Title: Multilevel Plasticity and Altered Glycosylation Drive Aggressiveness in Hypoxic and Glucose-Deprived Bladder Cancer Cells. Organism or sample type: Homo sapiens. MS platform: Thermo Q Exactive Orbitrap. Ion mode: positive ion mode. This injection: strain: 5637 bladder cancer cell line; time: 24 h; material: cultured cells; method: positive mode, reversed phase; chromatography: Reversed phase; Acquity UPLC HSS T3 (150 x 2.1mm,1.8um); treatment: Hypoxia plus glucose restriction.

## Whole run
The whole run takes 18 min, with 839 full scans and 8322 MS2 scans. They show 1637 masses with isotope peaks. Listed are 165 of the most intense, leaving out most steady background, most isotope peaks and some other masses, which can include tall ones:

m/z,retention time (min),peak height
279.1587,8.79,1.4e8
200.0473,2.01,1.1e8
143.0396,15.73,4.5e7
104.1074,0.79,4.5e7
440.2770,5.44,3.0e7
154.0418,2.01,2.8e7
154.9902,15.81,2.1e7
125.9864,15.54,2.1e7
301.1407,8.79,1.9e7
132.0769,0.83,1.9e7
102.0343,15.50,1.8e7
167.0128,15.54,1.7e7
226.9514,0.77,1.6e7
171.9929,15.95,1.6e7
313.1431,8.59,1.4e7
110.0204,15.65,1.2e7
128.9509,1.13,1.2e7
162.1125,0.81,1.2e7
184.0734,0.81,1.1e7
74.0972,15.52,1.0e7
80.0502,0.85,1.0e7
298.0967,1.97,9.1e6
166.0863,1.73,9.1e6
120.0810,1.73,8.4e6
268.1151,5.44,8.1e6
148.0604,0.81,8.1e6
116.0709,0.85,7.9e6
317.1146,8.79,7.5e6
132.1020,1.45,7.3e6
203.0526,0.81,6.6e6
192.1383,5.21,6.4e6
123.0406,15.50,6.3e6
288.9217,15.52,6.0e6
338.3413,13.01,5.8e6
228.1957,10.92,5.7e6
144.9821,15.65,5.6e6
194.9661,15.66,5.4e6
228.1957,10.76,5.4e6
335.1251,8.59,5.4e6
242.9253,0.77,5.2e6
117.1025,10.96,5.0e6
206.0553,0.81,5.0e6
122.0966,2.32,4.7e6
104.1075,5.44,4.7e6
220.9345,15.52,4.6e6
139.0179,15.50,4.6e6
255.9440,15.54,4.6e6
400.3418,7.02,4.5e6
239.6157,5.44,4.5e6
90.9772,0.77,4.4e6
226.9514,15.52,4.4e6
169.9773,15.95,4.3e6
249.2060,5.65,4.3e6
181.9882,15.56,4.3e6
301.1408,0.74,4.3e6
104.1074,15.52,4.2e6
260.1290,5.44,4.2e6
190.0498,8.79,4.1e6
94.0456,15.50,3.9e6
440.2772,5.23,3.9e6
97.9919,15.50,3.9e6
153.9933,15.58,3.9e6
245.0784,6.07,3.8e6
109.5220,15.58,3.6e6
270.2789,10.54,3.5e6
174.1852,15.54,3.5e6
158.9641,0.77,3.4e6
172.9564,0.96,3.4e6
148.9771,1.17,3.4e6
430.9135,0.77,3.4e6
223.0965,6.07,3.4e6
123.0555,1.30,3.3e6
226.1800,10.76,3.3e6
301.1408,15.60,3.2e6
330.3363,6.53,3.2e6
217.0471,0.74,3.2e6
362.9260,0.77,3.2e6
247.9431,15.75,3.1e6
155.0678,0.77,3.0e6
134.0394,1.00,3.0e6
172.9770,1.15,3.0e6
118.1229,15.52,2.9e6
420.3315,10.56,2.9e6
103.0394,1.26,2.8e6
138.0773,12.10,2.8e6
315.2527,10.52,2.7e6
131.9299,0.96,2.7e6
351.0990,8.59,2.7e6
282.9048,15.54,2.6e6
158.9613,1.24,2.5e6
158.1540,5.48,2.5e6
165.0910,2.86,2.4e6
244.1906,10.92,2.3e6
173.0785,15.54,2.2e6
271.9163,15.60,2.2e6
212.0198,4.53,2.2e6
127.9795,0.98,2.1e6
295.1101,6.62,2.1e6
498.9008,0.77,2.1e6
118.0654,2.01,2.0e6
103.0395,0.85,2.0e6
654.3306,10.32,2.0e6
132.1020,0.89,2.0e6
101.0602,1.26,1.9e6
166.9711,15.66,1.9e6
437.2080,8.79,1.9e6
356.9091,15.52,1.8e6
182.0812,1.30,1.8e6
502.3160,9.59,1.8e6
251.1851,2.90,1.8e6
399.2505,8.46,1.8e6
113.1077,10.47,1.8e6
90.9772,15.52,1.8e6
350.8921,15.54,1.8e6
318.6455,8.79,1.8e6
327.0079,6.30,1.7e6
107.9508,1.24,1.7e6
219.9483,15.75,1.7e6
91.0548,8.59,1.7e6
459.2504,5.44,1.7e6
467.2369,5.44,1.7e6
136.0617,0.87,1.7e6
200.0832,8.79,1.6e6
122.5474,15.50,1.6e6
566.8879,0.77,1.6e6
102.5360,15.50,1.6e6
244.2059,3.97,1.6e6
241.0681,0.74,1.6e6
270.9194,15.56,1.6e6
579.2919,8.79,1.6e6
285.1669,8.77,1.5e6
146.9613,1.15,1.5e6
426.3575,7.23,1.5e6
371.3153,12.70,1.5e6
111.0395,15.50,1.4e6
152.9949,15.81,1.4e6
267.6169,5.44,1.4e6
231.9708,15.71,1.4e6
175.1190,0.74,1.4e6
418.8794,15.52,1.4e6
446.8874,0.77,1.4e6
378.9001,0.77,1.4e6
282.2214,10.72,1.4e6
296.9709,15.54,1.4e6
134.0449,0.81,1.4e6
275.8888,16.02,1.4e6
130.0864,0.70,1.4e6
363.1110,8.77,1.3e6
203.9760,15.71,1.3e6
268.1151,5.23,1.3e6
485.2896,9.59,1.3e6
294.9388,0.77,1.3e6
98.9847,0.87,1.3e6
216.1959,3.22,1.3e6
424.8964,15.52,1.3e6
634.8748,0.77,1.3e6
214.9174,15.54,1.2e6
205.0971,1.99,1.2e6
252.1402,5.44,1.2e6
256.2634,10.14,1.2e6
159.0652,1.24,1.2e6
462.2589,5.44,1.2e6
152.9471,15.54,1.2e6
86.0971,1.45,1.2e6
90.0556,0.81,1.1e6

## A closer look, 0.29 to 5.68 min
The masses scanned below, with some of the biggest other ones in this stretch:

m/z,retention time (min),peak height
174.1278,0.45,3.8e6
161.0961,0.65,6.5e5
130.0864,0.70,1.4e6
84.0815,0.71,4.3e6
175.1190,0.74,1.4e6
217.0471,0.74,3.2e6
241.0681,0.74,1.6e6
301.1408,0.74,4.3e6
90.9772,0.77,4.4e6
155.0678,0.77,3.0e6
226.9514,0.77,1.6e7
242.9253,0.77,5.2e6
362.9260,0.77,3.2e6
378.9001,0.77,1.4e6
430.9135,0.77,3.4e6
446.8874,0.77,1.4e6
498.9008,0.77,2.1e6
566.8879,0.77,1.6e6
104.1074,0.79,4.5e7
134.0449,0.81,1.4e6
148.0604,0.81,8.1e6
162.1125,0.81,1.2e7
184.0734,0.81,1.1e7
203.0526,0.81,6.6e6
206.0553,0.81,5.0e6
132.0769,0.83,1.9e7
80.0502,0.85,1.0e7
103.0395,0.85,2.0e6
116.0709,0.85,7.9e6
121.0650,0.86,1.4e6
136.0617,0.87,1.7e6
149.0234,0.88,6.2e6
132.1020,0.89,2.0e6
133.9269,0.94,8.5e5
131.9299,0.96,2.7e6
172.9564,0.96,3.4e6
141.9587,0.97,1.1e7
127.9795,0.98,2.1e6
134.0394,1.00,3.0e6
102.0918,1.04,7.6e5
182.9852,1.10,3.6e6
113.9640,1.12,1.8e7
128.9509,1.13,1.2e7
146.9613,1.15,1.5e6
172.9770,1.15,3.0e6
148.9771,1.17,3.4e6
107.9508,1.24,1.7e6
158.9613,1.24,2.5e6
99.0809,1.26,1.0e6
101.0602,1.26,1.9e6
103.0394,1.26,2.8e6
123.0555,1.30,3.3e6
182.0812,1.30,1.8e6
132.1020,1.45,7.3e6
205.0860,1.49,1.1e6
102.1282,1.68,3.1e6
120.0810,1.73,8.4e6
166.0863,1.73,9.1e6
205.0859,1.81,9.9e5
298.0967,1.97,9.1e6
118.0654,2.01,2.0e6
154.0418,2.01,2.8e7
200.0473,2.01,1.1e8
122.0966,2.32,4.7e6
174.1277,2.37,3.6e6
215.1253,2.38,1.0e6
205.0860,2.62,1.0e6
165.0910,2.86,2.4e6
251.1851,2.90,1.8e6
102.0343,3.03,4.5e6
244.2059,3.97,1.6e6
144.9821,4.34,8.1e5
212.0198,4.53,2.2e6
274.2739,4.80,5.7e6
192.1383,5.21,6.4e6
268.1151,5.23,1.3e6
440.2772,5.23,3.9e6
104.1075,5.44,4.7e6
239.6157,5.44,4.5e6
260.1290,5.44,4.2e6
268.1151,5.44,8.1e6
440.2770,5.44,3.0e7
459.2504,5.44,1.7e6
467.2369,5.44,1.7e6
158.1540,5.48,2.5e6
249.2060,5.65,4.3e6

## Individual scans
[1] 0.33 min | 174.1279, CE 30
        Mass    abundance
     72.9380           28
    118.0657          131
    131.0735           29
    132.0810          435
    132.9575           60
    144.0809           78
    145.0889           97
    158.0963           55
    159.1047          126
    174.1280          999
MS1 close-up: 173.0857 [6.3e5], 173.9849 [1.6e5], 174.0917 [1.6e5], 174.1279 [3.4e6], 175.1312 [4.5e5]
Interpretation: [M+H]+ of C12H15N, probably 2,2,4-Trimethyl-1,2-dihydroquinoline, CC1=CC(C)(C)Nc2ccccc21. Estimated probability 0.86. Class: Quinolines and derivatives.
Ranked candidates for C12H15N [M+H]+:
2,2,4-Trimethyl-1,2-dihydroquinoline, CC1=CC(C)(C)Nc2ccccc21 0.86
none of these 0.14
Assigned peaks:
118.0657: C8H8N+
132.0810: C9H10N+
144.0809: C10H10N+
145.0889: C10H11N+•
158.0963: C11H12N+
159.1047: C11H13N+•
174.1280: C12H16N+ (precursor)

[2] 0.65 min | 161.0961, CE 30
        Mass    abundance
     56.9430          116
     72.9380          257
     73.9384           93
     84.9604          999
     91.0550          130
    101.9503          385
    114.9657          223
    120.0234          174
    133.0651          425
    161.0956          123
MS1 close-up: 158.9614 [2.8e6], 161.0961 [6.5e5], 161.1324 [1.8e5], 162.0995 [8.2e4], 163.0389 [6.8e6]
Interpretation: Ion formula probably C11H13O+. The call may need more than this one scan. Some main peaks are unassigned, so the spectrum may be mixed.

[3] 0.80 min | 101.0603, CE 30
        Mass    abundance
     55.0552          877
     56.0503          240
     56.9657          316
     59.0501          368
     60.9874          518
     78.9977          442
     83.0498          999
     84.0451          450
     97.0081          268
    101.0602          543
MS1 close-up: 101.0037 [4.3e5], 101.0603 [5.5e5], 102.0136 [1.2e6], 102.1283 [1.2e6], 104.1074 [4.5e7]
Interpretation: C5H9O2+; most likely C5H8O2 as [M+H]+. No structure assigned.

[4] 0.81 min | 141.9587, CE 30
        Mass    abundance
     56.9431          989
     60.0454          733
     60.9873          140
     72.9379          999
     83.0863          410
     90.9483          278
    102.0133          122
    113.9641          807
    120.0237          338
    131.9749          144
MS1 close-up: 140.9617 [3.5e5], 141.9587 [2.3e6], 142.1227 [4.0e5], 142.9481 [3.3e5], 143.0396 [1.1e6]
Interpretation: Reads as inorganic or metal-containing ion. Estimated probability 0.80.

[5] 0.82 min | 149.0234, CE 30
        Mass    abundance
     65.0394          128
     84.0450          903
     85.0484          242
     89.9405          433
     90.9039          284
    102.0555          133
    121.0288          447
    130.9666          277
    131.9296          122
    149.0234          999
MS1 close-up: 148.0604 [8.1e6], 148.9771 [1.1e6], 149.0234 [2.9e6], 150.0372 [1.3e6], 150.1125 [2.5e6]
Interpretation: Composition C8H5O3+; not identified further. A better scan would help confirm this. Some main peaks are unassigned, so the spectrum may be mixed.

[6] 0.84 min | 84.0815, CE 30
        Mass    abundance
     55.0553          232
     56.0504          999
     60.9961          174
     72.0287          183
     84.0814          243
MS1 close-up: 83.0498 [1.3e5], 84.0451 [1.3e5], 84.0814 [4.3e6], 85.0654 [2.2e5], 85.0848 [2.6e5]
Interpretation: Composition C5H10N+; not identified further. Estimated probability 0.91.
Ranked candidates for C5H9N [M+H]+:
Pentanenitrile, CCCCC#N 0.25
2-methyl-1-azabicyclo[1.1.1]pentane, CC1C2CN1C2 0.08
1,2,3,6-Tetrahydropyridine, C1=CCNCC1 0.05
2-Methylbutyronitrile, CCC(C)C#N 0.04
1-methyl-1-azaspiro[2.2]pentane, CN1CC12CC2 0.03
none of these 0.55
Assigned peaks:
55.0553: C4H7+
56.0504: C3H6N+
84.0814: C5H10N+ (precursor)

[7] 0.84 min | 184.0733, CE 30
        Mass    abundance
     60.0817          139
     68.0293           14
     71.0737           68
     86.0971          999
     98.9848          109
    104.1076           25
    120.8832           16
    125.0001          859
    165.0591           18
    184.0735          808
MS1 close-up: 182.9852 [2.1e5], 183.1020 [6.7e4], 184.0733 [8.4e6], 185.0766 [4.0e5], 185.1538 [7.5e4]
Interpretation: Phosphocholine, C5H15NO4P, [M]+, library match (level 2). SMILES O(CC[N+](C)(C)C)P(=O)(O)O.
Assigned peaks:
60.0817: C3H10N+ protonated trimethylamine
86.0971: C5H12N+
98.9848: H4O4P+
104.1076: C5H14NO+ choline
125.0001: C2H6O4P+
184.0735: C5H15NO4P+ (precursor)

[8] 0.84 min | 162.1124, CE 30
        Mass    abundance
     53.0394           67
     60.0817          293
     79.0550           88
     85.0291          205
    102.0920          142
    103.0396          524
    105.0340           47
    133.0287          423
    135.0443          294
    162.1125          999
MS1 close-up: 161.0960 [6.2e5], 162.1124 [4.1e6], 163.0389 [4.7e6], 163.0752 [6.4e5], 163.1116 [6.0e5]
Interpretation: Composition C7H16NO3+; not identified further. Estimated probability 1.00.
Assigned peaks:
53.0394: C4H5+
60.0817: C3H10N+
79.0550: C6H7+
85.0291: C4H5O2+
102.0920: C5H12NO+
103.0396: C4H7O3+
162.1125: C7H16NO3+ (precursor)

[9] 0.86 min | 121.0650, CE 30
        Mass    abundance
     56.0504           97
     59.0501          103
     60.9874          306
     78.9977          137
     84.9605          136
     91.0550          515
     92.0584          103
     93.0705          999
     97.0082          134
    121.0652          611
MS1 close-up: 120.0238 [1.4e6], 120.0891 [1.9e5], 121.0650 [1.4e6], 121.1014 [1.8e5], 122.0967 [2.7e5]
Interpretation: Composition C8H9O+; not identified further. May be an in-source fragment. Estimated probability 0.97.
Assigned peaks:
91.0550: C7H7+
93.0705: C7H9+
121.0652: C8H9O+ (precursor)

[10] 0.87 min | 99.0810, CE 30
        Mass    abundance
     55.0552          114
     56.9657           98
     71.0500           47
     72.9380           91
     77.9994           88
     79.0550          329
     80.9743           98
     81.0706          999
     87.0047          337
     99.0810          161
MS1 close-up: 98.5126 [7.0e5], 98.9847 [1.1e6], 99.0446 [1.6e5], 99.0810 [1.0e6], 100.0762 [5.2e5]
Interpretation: Composition C6H11O+; not identified further. Estimated probability 0.92.
Assigned peaks:
55.0552: C4H7+
71.0500: C4H7O+
81.0706: C6H9+
99.0810: C6H11O+ (precursor)

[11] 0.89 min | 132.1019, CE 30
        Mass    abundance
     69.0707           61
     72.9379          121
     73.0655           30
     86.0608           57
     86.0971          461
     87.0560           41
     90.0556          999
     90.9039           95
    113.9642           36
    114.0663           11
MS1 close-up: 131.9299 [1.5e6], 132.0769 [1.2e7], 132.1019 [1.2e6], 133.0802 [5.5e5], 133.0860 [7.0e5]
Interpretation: C6H14NO2+; most likely C6H13NO2 as [M+H]+. No structure assigned. Estimated probability 0.97. Class: Carboxylic acids and derivatives.
Ranked candidates for C6H13NO2 [M+H]+:
2-(propan-2-ylamino)propanoic acid, CC(C)NC(C)C(=O)O 0.13
Leucine, CC(C)CC(N)C(=O)O 0.07
none of these 0.80
Assigned peaks:
69.0707: C5H9+
86.0608: C4H8NO+
86.0971: C5H12N+
90.0556: C3H8NO2+

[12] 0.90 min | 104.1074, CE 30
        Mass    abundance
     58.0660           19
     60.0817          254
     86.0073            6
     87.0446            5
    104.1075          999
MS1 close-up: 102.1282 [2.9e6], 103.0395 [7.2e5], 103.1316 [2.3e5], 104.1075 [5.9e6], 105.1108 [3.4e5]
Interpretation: Best structure, with high confidence: Choline, C[N+](C)(C)CCO (C5H14NO, [M]+). Estimated probability 0.93.
Ranked candidates for C5H14NO [M]+:
Choline, C[N+](C)(C)CCO 0.93
none of these 0.07
Assigned peaks:
58.0660: C3H8N+ dimethyliminium
60.0817: C3H10N+ protonated trimethylamine
104.1075: C5H14NO+ (precursor)

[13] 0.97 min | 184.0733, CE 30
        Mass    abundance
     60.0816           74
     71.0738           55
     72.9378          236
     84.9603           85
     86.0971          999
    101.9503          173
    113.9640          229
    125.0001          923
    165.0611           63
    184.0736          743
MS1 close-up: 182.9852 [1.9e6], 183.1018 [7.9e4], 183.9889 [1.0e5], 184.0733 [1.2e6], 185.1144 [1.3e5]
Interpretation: [M]+ of C5H15NO4P. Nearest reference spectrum Phosphocholine, C[N+](C)(C)CCOP(=O)(O)O; the fit is partial, so an isomer is as likely.
Assigned peaks:
60.0816: C3H10N+
86.0971: C5H12N+
125.0001: C2H6O4P+
184.0736: C5H15NO4P+ (precursor)

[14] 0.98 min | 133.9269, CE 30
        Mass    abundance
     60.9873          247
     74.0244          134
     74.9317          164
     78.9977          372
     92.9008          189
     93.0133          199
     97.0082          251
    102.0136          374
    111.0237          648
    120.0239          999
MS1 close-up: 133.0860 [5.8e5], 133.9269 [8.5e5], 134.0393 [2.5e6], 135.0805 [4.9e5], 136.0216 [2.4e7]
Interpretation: No formula scored well. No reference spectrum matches. The spectrum may be mixed.

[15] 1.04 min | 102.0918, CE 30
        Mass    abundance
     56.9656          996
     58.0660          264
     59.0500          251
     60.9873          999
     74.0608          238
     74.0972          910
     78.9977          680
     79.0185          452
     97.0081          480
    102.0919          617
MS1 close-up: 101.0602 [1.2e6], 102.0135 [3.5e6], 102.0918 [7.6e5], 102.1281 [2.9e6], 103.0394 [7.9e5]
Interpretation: Ion formula probably C5H12NO+. A better scan would help confirm this. The spectrum may be mixed.

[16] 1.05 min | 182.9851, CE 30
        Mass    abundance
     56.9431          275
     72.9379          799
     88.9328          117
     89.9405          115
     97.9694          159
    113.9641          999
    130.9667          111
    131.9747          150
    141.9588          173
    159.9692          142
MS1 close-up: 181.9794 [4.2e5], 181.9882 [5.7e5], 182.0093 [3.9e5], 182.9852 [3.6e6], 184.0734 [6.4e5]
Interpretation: Reads as inorganic or metal-containing ion. Estimated probability 0.80.

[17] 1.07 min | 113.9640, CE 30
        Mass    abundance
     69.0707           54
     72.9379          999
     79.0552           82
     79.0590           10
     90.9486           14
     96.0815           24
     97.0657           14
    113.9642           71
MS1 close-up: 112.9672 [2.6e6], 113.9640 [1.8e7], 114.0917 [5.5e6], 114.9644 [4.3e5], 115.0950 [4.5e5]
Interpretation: No formula scored well. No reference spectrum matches.

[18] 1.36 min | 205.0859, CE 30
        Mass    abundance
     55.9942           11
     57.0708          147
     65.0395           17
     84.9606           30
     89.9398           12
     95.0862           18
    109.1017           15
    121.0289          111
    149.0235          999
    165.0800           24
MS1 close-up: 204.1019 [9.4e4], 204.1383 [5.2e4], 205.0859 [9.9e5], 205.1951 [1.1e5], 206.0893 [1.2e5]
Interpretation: Composition C12H13O3+; not identified further. Estimated probability 1.00.
Assigned peaks:
57.0708: C4H9+
121.0289: C7H5O2+
149.0235: C8H5O3+

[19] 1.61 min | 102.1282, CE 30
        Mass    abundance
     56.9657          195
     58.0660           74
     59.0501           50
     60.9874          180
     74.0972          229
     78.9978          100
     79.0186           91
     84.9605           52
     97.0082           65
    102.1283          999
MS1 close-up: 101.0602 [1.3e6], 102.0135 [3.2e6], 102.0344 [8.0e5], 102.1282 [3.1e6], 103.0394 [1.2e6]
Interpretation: C6H16N+; most likely C6H15N as [M+H]+. No structure assigned. The spectrum may be mixed.

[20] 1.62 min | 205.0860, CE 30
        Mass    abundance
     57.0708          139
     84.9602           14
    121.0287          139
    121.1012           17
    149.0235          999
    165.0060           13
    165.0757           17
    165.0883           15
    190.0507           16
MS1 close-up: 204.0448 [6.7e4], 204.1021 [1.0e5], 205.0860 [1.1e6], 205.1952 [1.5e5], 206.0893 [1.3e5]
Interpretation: Composition C12H13O3+; not identified further. Estimated probability 1.00.
Assigned peaks:
57.0708: C4H9+
121.0287: C7H5O2+
149.0235: C8H5O3+

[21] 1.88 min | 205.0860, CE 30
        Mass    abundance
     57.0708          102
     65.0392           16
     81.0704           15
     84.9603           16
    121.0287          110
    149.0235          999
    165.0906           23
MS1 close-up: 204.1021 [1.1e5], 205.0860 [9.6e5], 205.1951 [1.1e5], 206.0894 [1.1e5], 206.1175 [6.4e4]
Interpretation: Composition C12H13O3+; not identified further. Estimated probability 1.00.
Assigned peaks:
57.0708: C4H9+
121.0287: C7H5O2+
149.0235: C8H5O3+

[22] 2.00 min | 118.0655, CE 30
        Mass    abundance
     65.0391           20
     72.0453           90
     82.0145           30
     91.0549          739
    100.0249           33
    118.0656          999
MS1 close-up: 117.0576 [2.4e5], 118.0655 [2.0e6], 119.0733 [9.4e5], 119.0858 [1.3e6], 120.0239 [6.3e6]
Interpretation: Composition C8H8N+; not identified further. May be an in-source fragment. Estimated probability 0.98.
Assigned peaks:
91.0549: C7H7+
118.0656: C8H8N+ (precursor)

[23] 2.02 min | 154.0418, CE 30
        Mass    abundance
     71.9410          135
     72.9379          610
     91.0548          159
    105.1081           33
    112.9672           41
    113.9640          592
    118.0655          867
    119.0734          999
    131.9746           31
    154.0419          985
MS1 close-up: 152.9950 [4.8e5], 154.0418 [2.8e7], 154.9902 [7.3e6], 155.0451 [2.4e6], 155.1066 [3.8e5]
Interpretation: Composition C8H9ClN+; not identified further. May be an in-source fragment. Estimated probability 0.98.
Assigned peaks:
91.0548: C7H7+
118.0655: C8H8N+
119.0734: C8H9N+•
154.0419: C8H9ClN+ (precursor)

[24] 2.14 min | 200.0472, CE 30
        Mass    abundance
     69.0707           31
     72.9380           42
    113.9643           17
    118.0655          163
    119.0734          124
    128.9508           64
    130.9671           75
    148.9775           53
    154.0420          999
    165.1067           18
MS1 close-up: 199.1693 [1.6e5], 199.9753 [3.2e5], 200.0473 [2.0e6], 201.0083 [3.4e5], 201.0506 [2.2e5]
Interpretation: Tentative: Fenclonine (C9H10ClNO2, [M+H]+), NC(Cc1ccc(Cl)cc1)C(=O)O, or a close isomer.
Assigned peaks:
118.0655: C8H8N+
119.0734: C8H9N+•
154.0420: C8H9ClN+

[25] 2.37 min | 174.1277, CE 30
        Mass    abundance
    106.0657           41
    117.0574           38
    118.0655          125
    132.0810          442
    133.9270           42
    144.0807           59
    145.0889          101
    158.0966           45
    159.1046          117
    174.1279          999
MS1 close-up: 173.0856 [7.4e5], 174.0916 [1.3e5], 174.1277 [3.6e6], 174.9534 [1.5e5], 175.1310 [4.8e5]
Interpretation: 2,2,4-Trimethyl-1,2-dihydroquinoline, C12H15N, [M+H]+, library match (level 2). SMILES CC1=CC(C)(C)Nc2ccccc21.
Assigned peaks:
106.0657: C7H8N+
118.0655: C8H8N+
132.0810: C9H10N+
144.0807: C10H10N+
145.0889: C10H11N+•
158.0966: C11H12N+
159.1046: C11H13N+•
174.1279: C12H16N+ (precursor)

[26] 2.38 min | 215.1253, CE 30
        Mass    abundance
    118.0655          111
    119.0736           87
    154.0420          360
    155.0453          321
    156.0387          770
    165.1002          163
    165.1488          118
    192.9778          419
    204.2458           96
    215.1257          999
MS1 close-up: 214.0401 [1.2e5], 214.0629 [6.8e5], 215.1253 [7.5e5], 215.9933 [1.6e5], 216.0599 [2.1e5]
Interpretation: Small ions: 118.0655 C8H8N+. No formula scored well. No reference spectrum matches.

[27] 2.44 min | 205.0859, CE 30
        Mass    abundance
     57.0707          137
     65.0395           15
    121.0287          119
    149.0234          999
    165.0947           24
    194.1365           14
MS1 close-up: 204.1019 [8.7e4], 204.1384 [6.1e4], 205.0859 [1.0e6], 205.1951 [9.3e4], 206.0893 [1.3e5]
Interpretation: Composition C12H13O3+; not identified further. Estimated probability 1.00. Class: Benzene and substituted derivatives.
Assigned peaks:
57.0707: C4H9+
121.0287: C7H5O2+
149.0234: C8H5O3+

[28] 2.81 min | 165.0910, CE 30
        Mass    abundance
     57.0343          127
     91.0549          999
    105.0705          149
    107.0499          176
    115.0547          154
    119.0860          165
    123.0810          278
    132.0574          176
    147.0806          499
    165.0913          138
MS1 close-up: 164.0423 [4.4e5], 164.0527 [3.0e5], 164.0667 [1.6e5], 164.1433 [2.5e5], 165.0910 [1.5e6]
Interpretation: C10H13O2+; most likely C10H12O2 as [M+H]+. No structure assigned. Estimated probability 1.00.
Ranked candidates for C10H12O2 [M+H]+:
p-Methoxy coumaryl alcohol, COc1ccc(C=CCO)cc1 0.29
Eugenol, C=CCc1ccc(O)c(OC)c1 0.08
none of these 0.63
Assigned peaks:
57.0343: C3H5O+
91.0549: C7H7+
105.0705: C8H9+
107.0499: C7H7O+
115.0547: C9H7+
119.0860: C9H11+
123.0810: C8H11O+
132.0574: C9H8O+•
147.0806: C10H11O+
165.0913: C10H13O2+ (precursor)

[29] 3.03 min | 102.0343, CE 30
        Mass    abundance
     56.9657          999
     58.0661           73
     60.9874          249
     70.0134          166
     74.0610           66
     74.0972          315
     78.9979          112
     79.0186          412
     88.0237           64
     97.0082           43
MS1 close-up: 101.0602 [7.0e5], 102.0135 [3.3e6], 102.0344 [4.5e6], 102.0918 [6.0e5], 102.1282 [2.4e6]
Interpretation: No formula scored well. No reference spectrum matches. The spectrum may be mixed.

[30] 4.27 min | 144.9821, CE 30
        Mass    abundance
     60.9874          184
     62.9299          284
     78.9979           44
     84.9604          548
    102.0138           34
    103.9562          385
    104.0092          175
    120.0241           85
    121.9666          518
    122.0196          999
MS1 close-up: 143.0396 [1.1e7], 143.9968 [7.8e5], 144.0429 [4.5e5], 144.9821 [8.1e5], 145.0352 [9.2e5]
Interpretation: Reads as inorganic or metal-containing ion. Estimated probability 0.80. The spectrum may be mixed.

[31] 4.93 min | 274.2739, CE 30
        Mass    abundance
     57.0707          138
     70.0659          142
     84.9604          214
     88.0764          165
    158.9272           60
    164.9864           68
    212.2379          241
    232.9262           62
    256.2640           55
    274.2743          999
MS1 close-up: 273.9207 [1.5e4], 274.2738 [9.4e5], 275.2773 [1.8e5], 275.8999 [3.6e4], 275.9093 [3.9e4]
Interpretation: Composition C16H36NO2+; not identified further. Estimated probability 1.00. Class: Fatty Acyls.
Assigned peaks:
57.0707: C4H9+
212.2379: C14H30N+
256.2640: C16H34NO+
274.2743: C16H36NO2+ (precursor)

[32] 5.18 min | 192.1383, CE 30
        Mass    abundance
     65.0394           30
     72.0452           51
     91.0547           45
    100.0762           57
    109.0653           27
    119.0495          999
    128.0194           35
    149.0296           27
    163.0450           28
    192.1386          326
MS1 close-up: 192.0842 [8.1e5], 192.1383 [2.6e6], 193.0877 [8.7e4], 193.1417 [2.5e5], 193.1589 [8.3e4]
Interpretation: Composition C12H18NO+; not identified further. Estimated probability 1.00.
Assigned peaks:
72.0452: C3H6NO+
91.0547: C7H7+
100.0762: C5H10NO+
119.0495: C8H7O+
192.1386: C12H18NO+ (precursor)

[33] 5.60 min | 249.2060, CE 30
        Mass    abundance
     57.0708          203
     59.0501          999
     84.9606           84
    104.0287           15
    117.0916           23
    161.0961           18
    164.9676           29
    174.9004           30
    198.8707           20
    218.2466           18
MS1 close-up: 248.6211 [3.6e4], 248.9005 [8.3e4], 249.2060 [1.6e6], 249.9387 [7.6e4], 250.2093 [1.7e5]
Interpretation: Composition C13H29O4+; not identified further. Estimated probability 0.98.
Assigned peaks:
57.0708: C4H9+
59.0501: C3H7O+

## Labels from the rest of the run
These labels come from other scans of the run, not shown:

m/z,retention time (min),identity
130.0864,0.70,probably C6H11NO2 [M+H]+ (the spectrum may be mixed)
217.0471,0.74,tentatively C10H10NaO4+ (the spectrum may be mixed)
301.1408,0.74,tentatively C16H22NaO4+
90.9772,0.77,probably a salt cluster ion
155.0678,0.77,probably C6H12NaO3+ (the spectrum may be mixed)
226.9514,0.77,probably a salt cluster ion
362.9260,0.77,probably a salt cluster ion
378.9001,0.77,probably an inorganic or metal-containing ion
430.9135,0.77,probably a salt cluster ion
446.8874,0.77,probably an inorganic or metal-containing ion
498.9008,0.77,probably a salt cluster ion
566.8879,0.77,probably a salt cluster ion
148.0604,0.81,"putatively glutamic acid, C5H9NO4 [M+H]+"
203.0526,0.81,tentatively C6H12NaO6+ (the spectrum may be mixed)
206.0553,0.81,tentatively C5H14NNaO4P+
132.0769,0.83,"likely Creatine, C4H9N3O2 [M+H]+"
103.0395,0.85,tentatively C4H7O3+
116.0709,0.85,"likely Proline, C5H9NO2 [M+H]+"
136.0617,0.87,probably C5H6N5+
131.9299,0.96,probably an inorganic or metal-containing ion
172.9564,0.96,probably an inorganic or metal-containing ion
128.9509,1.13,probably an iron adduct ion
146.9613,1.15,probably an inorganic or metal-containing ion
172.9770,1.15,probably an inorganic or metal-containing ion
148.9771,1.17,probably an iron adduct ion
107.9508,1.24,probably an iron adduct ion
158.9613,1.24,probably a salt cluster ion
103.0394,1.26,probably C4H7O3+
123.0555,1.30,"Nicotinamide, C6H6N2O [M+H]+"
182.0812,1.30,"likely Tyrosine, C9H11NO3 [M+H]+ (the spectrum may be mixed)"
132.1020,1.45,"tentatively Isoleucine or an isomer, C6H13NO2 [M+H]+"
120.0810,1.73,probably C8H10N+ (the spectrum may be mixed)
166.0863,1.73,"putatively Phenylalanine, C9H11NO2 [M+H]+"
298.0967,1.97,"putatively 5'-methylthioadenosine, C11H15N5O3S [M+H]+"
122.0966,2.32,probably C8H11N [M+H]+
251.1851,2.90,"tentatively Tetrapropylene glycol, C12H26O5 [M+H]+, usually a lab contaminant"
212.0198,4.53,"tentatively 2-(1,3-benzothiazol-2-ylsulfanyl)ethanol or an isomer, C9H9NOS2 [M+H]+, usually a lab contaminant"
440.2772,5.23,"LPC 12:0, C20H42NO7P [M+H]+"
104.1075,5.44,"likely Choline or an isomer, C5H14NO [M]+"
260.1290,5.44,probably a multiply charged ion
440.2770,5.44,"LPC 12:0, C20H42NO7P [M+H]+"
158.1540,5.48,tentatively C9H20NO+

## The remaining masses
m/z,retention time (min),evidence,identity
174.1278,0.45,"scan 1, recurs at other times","likely 2,2,4-Trimethyl-1,2-dihydroquinoline, C12H15N [M+H]+, usually a lab contaminant (perhaps background, or a peak's tail)"
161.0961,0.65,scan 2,tentatively C11H13O+ (the spectrum may be mixed)
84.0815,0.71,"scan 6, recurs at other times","C5H10N+ (perhaps background, or a peak's tail)"
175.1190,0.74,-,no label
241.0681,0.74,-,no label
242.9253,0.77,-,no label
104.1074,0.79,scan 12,"Choline, C5H14NO [M]+"
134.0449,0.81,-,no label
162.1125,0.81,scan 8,C7H16NO3+
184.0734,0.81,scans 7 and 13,"putatively Phosphocholine, C5H15NO4P [M]+"
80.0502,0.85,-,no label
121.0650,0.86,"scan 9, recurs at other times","probably C8H9O+ (perhaps background, or a peak's tail)"
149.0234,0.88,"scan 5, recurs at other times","probably C8H5O3+ (the spectrum may be mixed) (perhaps background, or a peak's tail)"
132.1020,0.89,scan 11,probably C6H13NO2 [M+H]+
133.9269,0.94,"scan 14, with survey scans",probably an isotope peak of 131.9299
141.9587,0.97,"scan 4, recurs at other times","probably an inorganic or metal-containing ion (perhaps background, or a peak's tail)"
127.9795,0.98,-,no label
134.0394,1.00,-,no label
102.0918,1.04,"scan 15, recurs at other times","tentatively C5H12NO+ (the spectrum may be mixed) (perhaps background, or a peak's tail)"
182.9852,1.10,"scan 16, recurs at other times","probably an inorganic or metal-containing ion (perhaps background, or a peak's tail)"
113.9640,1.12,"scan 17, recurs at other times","no label (perhaps background, or a peak's tail)"
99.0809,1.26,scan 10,C6H11O+
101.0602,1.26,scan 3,probably C5H8O2 [M+H]+
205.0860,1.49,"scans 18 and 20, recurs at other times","C12H13O3+ (perhaps background, or a peak's tail)"
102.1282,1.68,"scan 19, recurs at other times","probably C6H15N [M+H]+ (the spectrum may be mixed) (perhaps background, or a peak's tail)"
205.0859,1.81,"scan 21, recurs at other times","C12H13O3+ (perhaps background, or a peak's tail)"
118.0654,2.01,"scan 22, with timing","C8H8N+, probably an in-source fragment of the molecule that gives 200.0473 (tentatively Fenclonine or an isomer), often an added standard"
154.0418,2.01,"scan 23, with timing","C8H9ClN+, probably an in-source fragment of the molecule that gives 200.0473 (tentatively Fenclonine or an isomer), often an added standard"
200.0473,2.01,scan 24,"tentatively Fenclonine or an isomer, C9H10ClNO2 [M+H]+, often an added standard"
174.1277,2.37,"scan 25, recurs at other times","putatively 2,2,4-Trimethyl-1,2-dihydroquinoline, C12H15N [M+H]+, usually a lab contaminant (perhaps background, or a peak's tail)"
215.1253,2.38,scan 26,no label
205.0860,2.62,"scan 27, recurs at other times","C12H13O3+ (perhaps background, or a peak's tail)"
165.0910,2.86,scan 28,probably C10H12O2 [M+H]+
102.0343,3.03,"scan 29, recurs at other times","no label (perhaps background, or a peak's tail)"
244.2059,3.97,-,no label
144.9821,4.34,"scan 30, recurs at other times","probably an inorganic or metal-containing ion (perhaps background, or a peak's tail)"
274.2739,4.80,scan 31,C16H36NO2+
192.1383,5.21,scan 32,C12H18NO+
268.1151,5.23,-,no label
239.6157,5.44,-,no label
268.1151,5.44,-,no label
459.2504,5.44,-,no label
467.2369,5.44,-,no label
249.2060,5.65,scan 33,C13H29O4+

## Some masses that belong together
- At 2.01 min, 3 masses probably come from one molecule, tentatively Fenclonine or an isomer (C9H10ClNO2), often an added standard: 200.0473 [M+H]+, 118.0654 fragment and 154.0418 fragment.